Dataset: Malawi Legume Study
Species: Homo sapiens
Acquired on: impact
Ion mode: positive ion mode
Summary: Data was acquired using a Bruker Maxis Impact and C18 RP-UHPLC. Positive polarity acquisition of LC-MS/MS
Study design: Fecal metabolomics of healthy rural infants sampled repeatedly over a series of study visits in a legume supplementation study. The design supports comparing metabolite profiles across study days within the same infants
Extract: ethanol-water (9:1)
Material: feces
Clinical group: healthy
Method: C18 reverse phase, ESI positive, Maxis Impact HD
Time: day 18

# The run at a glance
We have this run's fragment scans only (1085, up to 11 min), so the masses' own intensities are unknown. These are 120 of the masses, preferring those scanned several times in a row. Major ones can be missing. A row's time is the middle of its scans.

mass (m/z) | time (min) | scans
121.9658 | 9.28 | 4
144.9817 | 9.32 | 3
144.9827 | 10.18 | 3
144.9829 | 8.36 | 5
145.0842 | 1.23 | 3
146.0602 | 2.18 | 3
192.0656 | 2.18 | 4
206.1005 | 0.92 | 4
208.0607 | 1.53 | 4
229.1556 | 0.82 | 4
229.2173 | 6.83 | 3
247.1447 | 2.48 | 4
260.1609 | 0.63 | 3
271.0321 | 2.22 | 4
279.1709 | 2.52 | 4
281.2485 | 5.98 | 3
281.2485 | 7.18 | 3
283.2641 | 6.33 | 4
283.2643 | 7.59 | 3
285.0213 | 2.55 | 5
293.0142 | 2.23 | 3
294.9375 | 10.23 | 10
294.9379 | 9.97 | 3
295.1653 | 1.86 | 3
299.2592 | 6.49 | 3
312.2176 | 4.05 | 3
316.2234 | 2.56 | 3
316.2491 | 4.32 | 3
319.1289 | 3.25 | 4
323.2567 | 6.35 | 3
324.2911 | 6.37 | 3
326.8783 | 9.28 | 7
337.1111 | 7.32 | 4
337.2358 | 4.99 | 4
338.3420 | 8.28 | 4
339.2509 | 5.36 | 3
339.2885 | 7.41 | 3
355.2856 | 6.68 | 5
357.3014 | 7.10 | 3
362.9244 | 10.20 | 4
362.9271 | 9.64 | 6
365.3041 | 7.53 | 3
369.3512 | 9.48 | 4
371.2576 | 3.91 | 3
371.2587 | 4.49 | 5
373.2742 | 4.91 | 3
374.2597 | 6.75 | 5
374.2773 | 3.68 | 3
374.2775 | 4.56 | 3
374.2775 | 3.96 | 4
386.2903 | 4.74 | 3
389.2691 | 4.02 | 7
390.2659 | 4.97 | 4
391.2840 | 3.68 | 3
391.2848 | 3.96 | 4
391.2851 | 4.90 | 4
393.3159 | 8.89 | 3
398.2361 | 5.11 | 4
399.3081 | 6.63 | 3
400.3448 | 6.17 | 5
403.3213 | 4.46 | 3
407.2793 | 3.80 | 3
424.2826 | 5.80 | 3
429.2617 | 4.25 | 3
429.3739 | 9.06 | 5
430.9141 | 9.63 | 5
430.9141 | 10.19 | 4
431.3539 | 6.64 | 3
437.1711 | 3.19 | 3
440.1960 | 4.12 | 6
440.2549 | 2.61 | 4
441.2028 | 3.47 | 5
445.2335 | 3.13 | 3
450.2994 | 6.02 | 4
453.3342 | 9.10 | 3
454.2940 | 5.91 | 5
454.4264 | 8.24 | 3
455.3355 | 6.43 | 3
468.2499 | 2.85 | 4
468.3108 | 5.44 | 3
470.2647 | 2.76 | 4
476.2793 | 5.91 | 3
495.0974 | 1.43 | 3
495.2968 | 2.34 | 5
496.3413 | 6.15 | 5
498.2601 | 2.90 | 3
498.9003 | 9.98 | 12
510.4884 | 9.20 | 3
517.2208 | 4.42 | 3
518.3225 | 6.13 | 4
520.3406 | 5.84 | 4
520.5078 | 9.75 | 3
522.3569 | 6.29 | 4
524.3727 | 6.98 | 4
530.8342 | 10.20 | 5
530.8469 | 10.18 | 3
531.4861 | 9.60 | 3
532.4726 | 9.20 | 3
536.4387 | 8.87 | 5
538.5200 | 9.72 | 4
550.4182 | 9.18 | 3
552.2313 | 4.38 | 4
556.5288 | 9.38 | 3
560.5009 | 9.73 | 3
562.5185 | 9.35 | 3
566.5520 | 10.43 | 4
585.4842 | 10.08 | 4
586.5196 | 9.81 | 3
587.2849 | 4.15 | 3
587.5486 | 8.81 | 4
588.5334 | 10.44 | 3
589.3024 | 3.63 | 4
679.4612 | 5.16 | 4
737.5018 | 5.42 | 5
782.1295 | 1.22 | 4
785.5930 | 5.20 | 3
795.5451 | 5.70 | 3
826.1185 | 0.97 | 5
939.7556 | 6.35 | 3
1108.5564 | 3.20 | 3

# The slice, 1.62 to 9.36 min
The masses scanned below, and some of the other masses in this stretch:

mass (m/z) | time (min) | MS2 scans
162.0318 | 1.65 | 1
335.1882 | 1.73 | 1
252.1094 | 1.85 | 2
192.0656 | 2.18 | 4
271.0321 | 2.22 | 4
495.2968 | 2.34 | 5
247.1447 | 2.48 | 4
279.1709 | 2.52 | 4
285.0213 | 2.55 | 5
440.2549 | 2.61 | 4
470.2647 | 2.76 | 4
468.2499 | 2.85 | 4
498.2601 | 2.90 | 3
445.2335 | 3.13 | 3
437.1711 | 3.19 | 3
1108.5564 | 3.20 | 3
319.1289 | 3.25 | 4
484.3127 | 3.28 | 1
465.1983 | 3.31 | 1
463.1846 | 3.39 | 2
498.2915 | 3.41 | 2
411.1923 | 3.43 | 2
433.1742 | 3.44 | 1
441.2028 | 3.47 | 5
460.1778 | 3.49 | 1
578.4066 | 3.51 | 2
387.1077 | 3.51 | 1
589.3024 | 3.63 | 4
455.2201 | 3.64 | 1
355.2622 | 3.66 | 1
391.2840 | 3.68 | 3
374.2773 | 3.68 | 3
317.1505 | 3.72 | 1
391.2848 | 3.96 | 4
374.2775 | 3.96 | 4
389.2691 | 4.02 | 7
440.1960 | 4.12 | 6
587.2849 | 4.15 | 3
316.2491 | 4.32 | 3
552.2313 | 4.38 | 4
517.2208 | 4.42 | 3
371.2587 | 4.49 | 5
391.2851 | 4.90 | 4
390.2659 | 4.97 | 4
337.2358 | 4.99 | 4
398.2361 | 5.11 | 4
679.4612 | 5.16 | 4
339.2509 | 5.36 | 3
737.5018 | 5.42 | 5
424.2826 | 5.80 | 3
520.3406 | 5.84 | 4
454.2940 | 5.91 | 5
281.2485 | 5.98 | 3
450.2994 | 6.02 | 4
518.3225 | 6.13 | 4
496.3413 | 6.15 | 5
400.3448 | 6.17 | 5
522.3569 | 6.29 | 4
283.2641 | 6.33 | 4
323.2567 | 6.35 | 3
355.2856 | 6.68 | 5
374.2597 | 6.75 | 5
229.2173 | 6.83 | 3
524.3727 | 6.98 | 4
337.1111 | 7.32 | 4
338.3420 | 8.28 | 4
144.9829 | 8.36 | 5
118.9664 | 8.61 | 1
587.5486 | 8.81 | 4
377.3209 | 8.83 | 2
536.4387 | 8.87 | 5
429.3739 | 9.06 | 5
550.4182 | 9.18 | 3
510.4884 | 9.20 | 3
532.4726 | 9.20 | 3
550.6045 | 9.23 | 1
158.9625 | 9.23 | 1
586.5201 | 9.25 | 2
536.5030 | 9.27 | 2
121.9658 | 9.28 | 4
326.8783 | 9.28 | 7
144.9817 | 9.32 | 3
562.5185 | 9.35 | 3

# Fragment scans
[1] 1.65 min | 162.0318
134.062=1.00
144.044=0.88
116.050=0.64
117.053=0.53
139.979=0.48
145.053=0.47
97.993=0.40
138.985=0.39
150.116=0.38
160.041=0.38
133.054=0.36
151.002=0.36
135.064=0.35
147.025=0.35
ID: No confident formula. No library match.

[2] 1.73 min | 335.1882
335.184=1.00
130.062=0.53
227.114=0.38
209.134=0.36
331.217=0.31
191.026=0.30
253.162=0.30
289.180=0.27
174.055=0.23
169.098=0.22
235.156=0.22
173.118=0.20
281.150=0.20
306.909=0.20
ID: Tentative composition C19H27O5+. A better scan would help confirm this. Much of the strong signal is not assigned to this ion.

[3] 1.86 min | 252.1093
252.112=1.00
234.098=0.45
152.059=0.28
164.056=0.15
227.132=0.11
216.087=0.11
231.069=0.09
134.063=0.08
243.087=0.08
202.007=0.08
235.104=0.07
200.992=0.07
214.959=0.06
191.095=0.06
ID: Precursor loses H2O to 234.098. No confident formula. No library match.

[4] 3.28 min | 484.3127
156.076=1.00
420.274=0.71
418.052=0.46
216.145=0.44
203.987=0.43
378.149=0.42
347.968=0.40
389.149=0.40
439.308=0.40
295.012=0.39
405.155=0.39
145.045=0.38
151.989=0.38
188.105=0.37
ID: Low-mass fragments fit 156.076 C6H10N3O2+. No confident formula. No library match.

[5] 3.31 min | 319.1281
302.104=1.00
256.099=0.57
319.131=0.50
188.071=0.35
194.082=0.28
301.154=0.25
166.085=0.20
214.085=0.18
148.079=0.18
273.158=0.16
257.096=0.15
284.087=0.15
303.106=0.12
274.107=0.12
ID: Tentative composition C16H19N2O5+. A better scan would help confirm this. Estimated probability 0.77.
Fragment ions: m/z 166.085 C9H12NO2+ | m/z 188.071 C11H10NO2+ | m/z 194.082 C10H12NO3+ | m/z 214.085 C13H12NO2+ | m/z 274.107 C15H16NO4+ | m/z 302.104 C16H16NO5+ | m/z 319.131 C16H19N2O5+ (precursor)

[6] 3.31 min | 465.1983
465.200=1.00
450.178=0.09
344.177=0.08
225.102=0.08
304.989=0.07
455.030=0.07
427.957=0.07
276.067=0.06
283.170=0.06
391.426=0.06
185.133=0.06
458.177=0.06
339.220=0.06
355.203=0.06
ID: Tentative composition C24H30N2NaO6+. Another ion of the same compound would help confirm this.

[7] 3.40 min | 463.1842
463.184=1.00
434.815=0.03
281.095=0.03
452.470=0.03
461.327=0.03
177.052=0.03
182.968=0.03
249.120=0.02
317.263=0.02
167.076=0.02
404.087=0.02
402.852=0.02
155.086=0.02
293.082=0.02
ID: Tentative composition C24H28N2NaO6+.

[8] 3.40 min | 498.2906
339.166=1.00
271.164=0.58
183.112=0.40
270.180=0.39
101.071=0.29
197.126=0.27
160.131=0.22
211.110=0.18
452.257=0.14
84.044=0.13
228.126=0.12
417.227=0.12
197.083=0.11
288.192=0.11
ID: Low-mass fragments fit 101.071 C4H9N2O+, 84.044 C4H6NO+. No confident formula. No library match.

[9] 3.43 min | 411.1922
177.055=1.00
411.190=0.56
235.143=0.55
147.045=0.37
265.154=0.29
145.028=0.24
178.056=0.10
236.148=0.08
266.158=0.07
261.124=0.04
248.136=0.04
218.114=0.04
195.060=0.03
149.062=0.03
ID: [M+H]+ of C23H26N2O5, probably COc1cc(C=CC(=O)NCCCCNC(=O)C=Cc2ccc(O)cc2)ccc1O. Estimated probability 0.70.
Fragment ions: m/z 145.028 C9H5O2+ | m/z 147.045 C9H7O2+ coumaroyl acylium | m/z 177.055 C10H9O3+ feruloyl acylium | m/z 235.143 C13H19N2O2+ (piece *NCCCCNC(=O)C=Cc1ccc(O)cc1) | m/z 261.124 C14H17N2O3+ | m/z 265.154 C14H21N2O3+ | m/z 411.190 C23H27N2O5+ (precursor)
Structure candidates for C23H26N2O5 [M+H]+, most likely first: COc1cc(C=CC(=O)NCCCCNC(=O)C=Cc2ccc(O)cc2)ccc1O (70%) | Coumaroyl feruloylputrescine, COc1cc(C=CC(=O)N(CCCCN)C(=O)C=Cc2ccc(O)cc2)ccc1O (4%) | none of these (26%)

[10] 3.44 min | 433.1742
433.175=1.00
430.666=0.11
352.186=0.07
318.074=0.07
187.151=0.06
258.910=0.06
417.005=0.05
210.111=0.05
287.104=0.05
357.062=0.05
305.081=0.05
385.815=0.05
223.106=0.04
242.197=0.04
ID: Elutes with scan 9, and the two masses fit one molecule, C23H26N2O5, as [M+H]+ there and [M+Na]+ here. The ion is then C23H26N2NaO5+.

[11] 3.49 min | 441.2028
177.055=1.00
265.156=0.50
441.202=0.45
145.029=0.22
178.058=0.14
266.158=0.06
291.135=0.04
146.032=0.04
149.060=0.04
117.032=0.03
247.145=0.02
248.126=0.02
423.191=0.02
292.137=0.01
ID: [M+H]+, C24H28N2O6, COc1cc(C=CC(=O)NCCCCNC(=O)C=Cc2ccc(O)c(OC)c2)ccc1O, Diferuloyl putrescine [level 2]. Belongs to Benzenoids > Phenols.
Fragment ions: m/z 145.029 C9H5O2+ | m/z 149.060 C9H9O2+ (piece *C=Cc1ccc(O)c(OC)c1) | m/z 177.055 C10H9O3+ feruloyl acylium | m/z 247.145 C14H19N2O2+ | m/z 265.156 C14H21N2O3+ (piece *NCCCCNC(=O)C=Cc1ccc(O)c(OC)c1) | m/z 291.135 C15H19N2O4+ (piece *C(=O)NCCCCNC(=O)C=Cc1ccc(O)c(OC)c1) | m/z 441.202 C24H29N2O6+ (precursor)

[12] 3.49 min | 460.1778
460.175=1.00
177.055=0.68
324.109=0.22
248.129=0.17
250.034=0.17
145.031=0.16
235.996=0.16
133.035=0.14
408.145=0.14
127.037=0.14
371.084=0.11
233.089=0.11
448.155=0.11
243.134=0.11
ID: Tentative composition C27H26NO6+. A better scan would help confirm this.

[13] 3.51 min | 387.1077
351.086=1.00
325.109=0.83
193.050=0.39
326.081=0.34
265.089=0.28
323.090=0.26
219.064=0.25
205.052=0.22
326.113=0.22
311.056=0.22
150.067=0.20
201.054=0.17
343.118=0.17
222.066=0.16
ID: Likely DCA-CC, COc1cc(C2Oc3c(OC)cc(C=CC(=O)O)cc3C2C(=O)O)ccc1O or a close isomer (C20H18O8, [M+H]+). Estimated probability 0.73.
Fragment ions: m/z 150.067 C9H10O2+• | m/z 193.050 C10H9O4+ | m/z 201.054 C12H9O3+ | m/z 222.066 C15H10O2+• | m/z 311.056 C17H11O6+ | m/z 323.090 C19H15O5+ | m/z 325.109 C19H17O5+ | m/z 326.081 C18H14O6+• | m/z 343.118 C19H19O6+ | m/z 351.086 C20H15O6+
Structure candidates for C20H18O8 [M+H]+, most likely first: DCA-CC, COc1cc(C2Oc3c(OC)cc(C=CC(=O)O)cc3C2C(=O)O)ccc1O (18%) | COc1cc(C=C(C(=O)O)C(=Cc2ccc(O)c(OC)c2)C(=O)O)ccc1O (15%) | COc1cc(C=C2C(=O)OC(c3ccc(O)c(OC)c3)C2C(=O)O)ccc1O (8%) | COc1cc(C=C(C(=O)O)c2c(C=CC(=O)O)ccc(OC)c2O)ccc1O (7%) | 8,5'-Diferulic acid, COc1cc(C=C(C(=O)O)c2cc(C=CC(=O)O)cc(OC)c2O)ccc1O (5%) | none of these (47%)

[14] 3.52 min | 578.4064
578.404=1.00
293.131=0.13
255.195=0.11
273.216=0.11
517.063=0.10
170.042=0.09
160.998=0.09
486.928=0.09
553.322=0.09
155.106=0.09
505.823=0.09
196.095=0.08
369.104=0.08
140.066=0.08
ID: Tentative composition C33H56NO7+. A better scan would help confirm this.

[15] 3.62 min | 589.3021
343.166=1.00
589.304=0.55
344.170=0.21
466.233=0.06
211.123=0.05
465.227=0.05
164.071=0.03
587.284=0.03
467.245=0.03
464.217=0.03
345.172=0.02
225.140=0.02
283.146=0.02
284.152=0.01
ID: Tentatively C=CC1=C(C)C(CC2=NC(=Cc3[nH]c(CC4NC(=O)C(C)=C4CC)c(C)c3CCC(=O)O)C(CCC(=O)O)=C2C)NC1=O (C33H40N4O6, [M+H]+). Estimated probability 0.59.
Fragment ions: m/z 211.123 C14H15N2+ | m/z 343.166 C19H23N2O4+ | m/z 465.227 C28H33O6+ | m/z 466.233 C26H32N3O5+ | m/z 589.304 C33H41N4O6+ (precursor)
Structure candidates for C33H40N4O6 [M+H]+, most likely first: C=CC1=C(C)C(CC2=NC(=Cc3[nH]c(CC4NC(=O)C(C)=C4CC)c(C)c3CCC(=O)O)C(CCC(=O)O)=C2C)NC1=O (59%) | none of these (41%)

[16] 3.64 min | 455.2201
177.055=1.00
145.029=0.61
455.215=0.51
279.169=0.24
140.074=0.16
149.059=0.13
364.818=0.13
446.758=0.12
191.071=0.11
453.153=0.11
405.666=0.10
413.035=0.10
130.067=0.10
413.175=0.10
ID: Likely formula C25H30N2O6 ([M+H]+, ion C25H31N2O6+). A better scan would help confirm this. Estimated probability 0.77.
Fragment ions: m/z 145.029 C9H5O2+ | m/z 177.055 C10H9O3+ | m/z 191.071 C11H11O3+ | m/z 279.169 C15H23N2O3+ | m/z 455.215 C25H31N2O6+ (precursor)

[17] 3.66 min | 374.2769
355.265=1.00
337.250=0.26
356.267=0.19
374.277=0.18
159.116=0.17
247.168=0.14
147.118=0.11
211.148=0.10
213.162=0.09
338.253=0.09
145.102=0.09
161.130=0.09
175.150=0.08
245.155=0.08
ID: Low-mass fragments fit 159.116 C12H15+, 145.102 C11H13+. No confident formula. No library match.

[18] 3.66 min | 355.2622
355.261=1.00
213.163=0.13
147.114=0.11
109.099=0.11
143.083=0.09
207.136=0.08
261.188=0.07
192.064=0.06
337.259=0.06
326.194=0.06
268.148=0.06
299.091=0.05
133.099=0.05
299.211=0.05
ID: Composition C24H35O2+; not identified further. A better scan would help confirm this.

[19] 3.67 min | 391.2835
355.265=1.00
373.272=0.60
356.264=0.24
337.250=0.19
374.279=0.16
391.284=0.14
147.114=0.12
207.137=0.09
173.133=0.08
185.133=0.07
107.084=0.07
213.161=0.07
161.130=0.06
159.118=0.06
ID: Composition C24H39O4+; not identified further. Estimated probability 0.98. Class: Steroids and steroid derivatives. A better scan would help confirm this.
Fragment ions: m/z 159.118 C12H15+ | m/z 173.133 C13H17+ | m/z 185.133 C14H17+ | m/z 355.265 C24H35O2+ | m/z 373.272 C24H37O3+ | m/z 391.284 C24H39O4+ (precursor)

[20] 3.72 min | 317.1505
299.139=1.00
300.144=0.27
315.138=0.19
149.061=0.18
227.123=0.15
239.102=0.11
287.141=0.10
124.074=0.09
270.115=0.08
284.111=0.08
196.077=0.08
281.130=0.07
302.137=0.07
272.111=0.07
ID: Likely formula C17H20N2O4 ([M+H]+, ion C17H21N2O4+). A better scan would help confirm this. Estimated probability 0.75.
Fragment ions: m/z 196.077 C13H10NO+ | m/z 239.102 C11H15N2O4+ | m/z 281.130 C17H17N2O2+ | m/z 287.141 C16H19N2O3+ | m/z 299.139 C17H19N2O3+

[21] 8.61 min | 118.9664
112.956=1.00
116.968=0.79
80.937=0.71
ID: Tentative composition C5HClNa+.

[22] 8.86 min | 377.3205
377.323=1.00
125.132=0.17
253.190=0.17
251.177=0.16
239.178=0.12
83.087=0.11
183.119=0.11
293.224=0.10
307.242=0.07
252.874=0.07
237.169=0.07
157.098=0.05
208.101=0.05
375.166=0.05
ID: Tentative composition C28H41+. A better scan would help confirm this.

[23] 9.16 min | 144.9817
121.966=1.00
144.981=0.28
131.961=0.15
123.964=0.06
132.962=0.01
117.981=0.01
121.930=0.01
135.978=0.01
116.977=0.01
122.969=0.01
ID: Reads as inorganic or metal-containing ion. Estimated probability 0.80.

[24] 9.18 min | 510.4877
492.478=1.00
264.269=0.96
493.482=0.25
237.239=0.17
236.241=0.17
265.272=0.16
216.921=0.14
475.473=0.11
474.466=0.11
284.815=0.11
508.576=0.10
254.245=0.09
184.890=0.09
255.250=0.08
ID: Likely formula C32H63NO3 ([M+H]+, ion C32H64NO3+). Estimated probability 0.75. Class: Sphingolipids. A better scan would help confirm this.
Fragment ions: m/z 264.269 C18H34N+ | m/z 474.466 C32H60NO+ | m/z 492.478 C32H62NO2+

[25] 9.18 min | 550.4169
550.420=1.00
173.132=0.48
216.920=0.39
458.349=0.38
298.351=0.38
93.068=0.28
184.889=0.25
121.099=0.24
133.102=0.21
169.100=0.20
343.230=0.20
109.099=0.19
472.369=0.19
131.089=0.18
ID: Precursor loses C6H6 to 472.369. Low-mass fragments fit 173.132 C13H17+. No confident formula. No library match.

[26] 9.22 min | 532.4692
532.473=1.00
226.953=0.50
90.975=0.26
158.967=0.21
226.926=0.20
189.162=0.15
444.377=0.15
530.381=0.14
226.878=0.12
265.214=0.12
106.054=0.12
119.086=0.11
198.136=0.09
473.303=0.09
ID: Elutes with scan 24, and the two masses fit one molecule, C32H63NO3, as [M+H]+ there and [M+Na]+ here. That would make the ion C32H63NNaO3+.

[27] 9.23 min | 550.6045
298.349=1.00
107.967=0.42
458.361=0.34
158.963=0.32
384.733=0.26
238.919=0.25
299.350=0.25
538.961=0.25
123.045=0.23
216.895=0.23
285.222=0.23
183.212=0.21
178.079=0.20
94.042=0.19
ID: Low-mass fragments fit 123.045 C7H7O2+. No confident formula. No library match.

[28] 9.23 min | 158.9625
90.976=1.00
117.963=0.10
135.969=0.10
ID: Reads as salt cluster ion. Estimated probability 0.80.

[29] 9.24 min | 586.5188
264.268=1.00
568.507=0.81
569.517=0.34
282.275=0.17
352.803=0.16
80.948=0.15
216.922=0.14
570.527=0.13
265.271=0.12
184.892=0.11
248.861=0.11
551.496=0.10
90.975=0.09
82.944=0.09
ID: Likely formula C38H67NO3 ([M+H]+, ion C38H68NO3+). Estimated probability 0.90. Class: Sphingolipids.
Fragment ions: m/z 264.268 C18H34N+ | m/z 568.507 C38H66NO2+ | m/z 569.517 C38H67NO2+•

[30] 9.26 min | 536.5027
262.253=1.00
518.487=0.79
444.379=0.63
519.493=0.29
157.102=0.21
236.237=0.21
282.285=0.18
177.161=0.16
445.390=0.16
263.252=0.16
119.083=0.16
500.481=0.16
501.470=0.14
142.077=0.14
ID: Likely formula C34H65NO3 ([M+H]+, ion C34H66NO3+).

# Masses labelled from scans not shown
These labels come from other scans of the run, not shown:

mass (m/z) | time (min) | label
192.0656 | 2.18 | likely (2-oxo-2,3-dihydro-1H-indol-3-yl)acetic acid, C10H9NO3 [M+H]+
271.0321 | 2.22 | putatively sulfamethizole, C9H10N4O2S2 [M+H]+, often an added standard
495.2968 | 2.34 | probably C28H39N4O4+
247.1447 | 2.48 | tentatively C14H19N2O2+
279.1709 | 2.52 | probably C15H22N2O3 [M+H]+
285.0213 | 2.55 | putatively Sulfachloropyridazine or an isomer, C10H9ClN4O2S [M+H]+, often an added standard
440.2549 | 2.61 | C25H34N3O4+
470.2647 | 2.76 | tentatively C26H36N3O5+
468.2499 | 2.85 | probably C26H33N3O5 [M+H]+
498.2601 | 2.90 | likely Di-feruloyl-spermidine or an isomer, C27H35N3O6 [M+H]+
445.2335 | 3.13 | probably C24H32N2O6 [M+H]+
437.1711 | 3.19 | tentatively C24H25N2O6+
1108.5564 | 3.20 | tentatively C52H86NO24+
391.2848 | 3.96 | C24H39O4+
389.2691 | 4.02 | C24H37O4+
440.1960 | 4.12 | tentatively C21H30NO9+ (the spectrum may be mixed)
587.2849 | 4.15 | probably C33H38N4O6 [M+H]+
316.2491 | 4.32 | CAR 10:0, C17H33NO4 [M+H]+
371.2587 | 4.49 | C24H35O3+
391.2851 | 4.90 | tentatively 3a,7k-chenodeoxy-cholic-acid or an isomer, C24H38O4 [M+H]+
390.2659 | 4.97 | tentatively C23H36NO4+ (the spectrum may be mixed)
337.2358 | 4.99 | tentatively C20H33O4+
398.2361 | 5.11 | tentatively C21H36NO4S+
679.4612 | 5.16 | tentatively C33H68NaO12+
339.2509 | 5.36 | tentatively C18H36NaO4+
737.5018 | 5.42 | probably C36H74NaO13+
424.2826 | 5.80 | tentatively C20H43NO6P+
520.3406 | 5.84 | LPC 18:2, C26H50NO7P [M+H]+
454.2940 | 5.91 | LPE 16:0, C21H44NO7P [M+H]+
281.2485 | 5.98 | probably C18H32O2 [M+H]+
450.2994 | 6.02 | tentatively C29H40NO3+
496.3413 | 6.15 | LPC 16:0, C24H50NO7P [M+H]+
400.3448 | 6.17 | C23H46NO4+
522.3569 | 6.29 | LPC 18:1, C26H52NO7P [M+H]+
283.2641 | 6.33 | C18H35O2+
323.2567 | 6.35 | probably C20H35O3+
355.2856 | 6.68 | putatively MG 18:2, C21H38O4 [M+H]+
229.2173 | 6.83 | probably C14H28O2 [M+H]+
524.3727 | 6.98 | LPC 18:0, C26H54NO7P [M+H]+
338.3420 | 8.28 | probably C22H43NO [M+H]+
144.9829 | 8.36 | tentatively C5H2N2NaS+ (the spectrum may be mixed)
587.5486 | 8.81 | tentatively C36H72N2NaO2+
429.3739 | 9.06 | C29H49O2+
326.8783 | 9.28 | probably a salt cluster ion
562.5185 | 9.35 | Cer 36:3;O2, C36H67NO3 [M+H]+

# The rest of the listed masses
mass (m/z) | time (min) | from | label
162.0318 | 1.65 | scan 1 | unlabelled
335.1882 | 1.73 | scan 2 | tentatively C19H27O5+ (the spectrum may be mixed)
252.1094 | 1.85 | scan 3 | unlabelled
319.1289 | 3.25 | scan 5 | tentatively C16H19N2O5+
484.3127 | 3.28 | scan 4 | unlabelled
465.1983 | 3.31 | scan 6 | tentatively C24H30N2NaO6+
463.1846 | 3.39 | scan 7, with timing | probably [M+Na]+ of the molecule that gives 441.2028 (putatively Diferuloyl putrescine)
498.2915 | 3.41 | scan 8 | unlabelled
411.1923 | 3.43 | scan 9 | likely COc1cc(C=CC(=O)NCCCCNC(=O)C=Cc2ccc(O)cc2)ccc1O, C23H26N2O5 [M+H]+
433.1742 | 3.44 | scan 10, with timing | probably [M+Na]+ of the molecule that gives 411.1923 (C23H26N2O5)
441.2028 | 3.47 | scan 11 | putatively Diferuloyl putrescine, C24H28N2O6 [M+H]+
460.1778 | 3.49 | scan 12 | tentatively C27H26NO6+
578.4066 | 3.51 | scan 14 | tentatively C33H56NO7+
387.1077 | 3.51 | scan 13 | likely DCA-CC or an isomer, C20H18O8 [M+H]+
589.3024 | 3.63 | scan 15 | tentatively C=CC1=C(C)C(CC2=NC(=Cc3[nH]c(CC4NC(=O)C(C)=C4CC)c(C)c3CCC(=O)O)C(CCC(=O)O)=C2C)NC1=O, C33H40N4O6 [M+H]+
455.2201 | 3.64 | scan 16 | probably C25H30N2O6 [M+H]+
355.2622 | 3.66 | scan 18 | probably C24H35O2+
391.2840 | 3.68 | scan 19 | probably C24H39O4+
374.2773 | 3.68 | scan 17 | unlabelled
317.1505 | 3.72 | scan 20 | probably C17H20N2O4 [M+H]+
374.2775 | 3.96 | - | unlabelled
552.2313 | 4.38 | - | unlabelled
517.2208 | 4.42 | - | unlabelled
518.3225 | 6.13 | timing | probably [M+Na]+ of the molecule that gives 496.3413 (LPC 16:0)
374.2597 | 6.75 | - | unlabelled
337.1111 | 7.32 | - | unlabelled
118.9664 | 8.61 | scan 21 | tentatively C5HClNa+
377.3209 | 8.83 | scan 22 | tentatively C28H41+
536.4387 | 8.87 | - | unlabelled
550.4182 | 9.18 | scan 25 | unlabelled
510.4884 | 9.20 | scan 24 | probably C32H63NO3 [M+H]+
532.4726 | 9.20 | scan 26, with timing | probably [M+Na]+ of the molecule that gives 510.4884 (C32H63NO3)
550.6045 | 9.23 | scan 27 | unlabelled
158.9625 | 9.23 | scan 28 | probably a salt cluster ion
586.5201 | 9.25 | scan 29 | probably C38H67NO3 [M+H]+
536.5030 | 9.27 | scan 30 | probably C34H65NO3 [M+H]+
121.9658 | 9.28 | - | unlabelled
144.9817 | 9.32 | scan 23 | probably an inorganic or metal-containing ion

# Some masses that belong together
- At 3.43 min, 2 masses probably come from one molecule, likely COc1cc(C=CC(=O)NCCCCNC(=O)C=Cc2ccc(O)cc2)ccc1O (C23H26N2O5): 411.1923 [M+H]+ and 433.1742 [M+Na]+.
- At 3.47 min, 2 masses probably come from one molecule, putatively Diferuloyl putrescine (C24H28N2O6): 441.2028 [M+H]+ and 463.1846 [M+Na]+.
- At 6.15 min, 2 masses probably come from one molecule, LPC 16:0 (C24H50NO7P): 496.3413 [M+H]+ and 518.3225 [M+Na]+.
- At 9.20 min, 2 masses probably come from one molecule, C32H63NO3: 510.4884 [M+H]+ and 532.4726 [M+Na]+.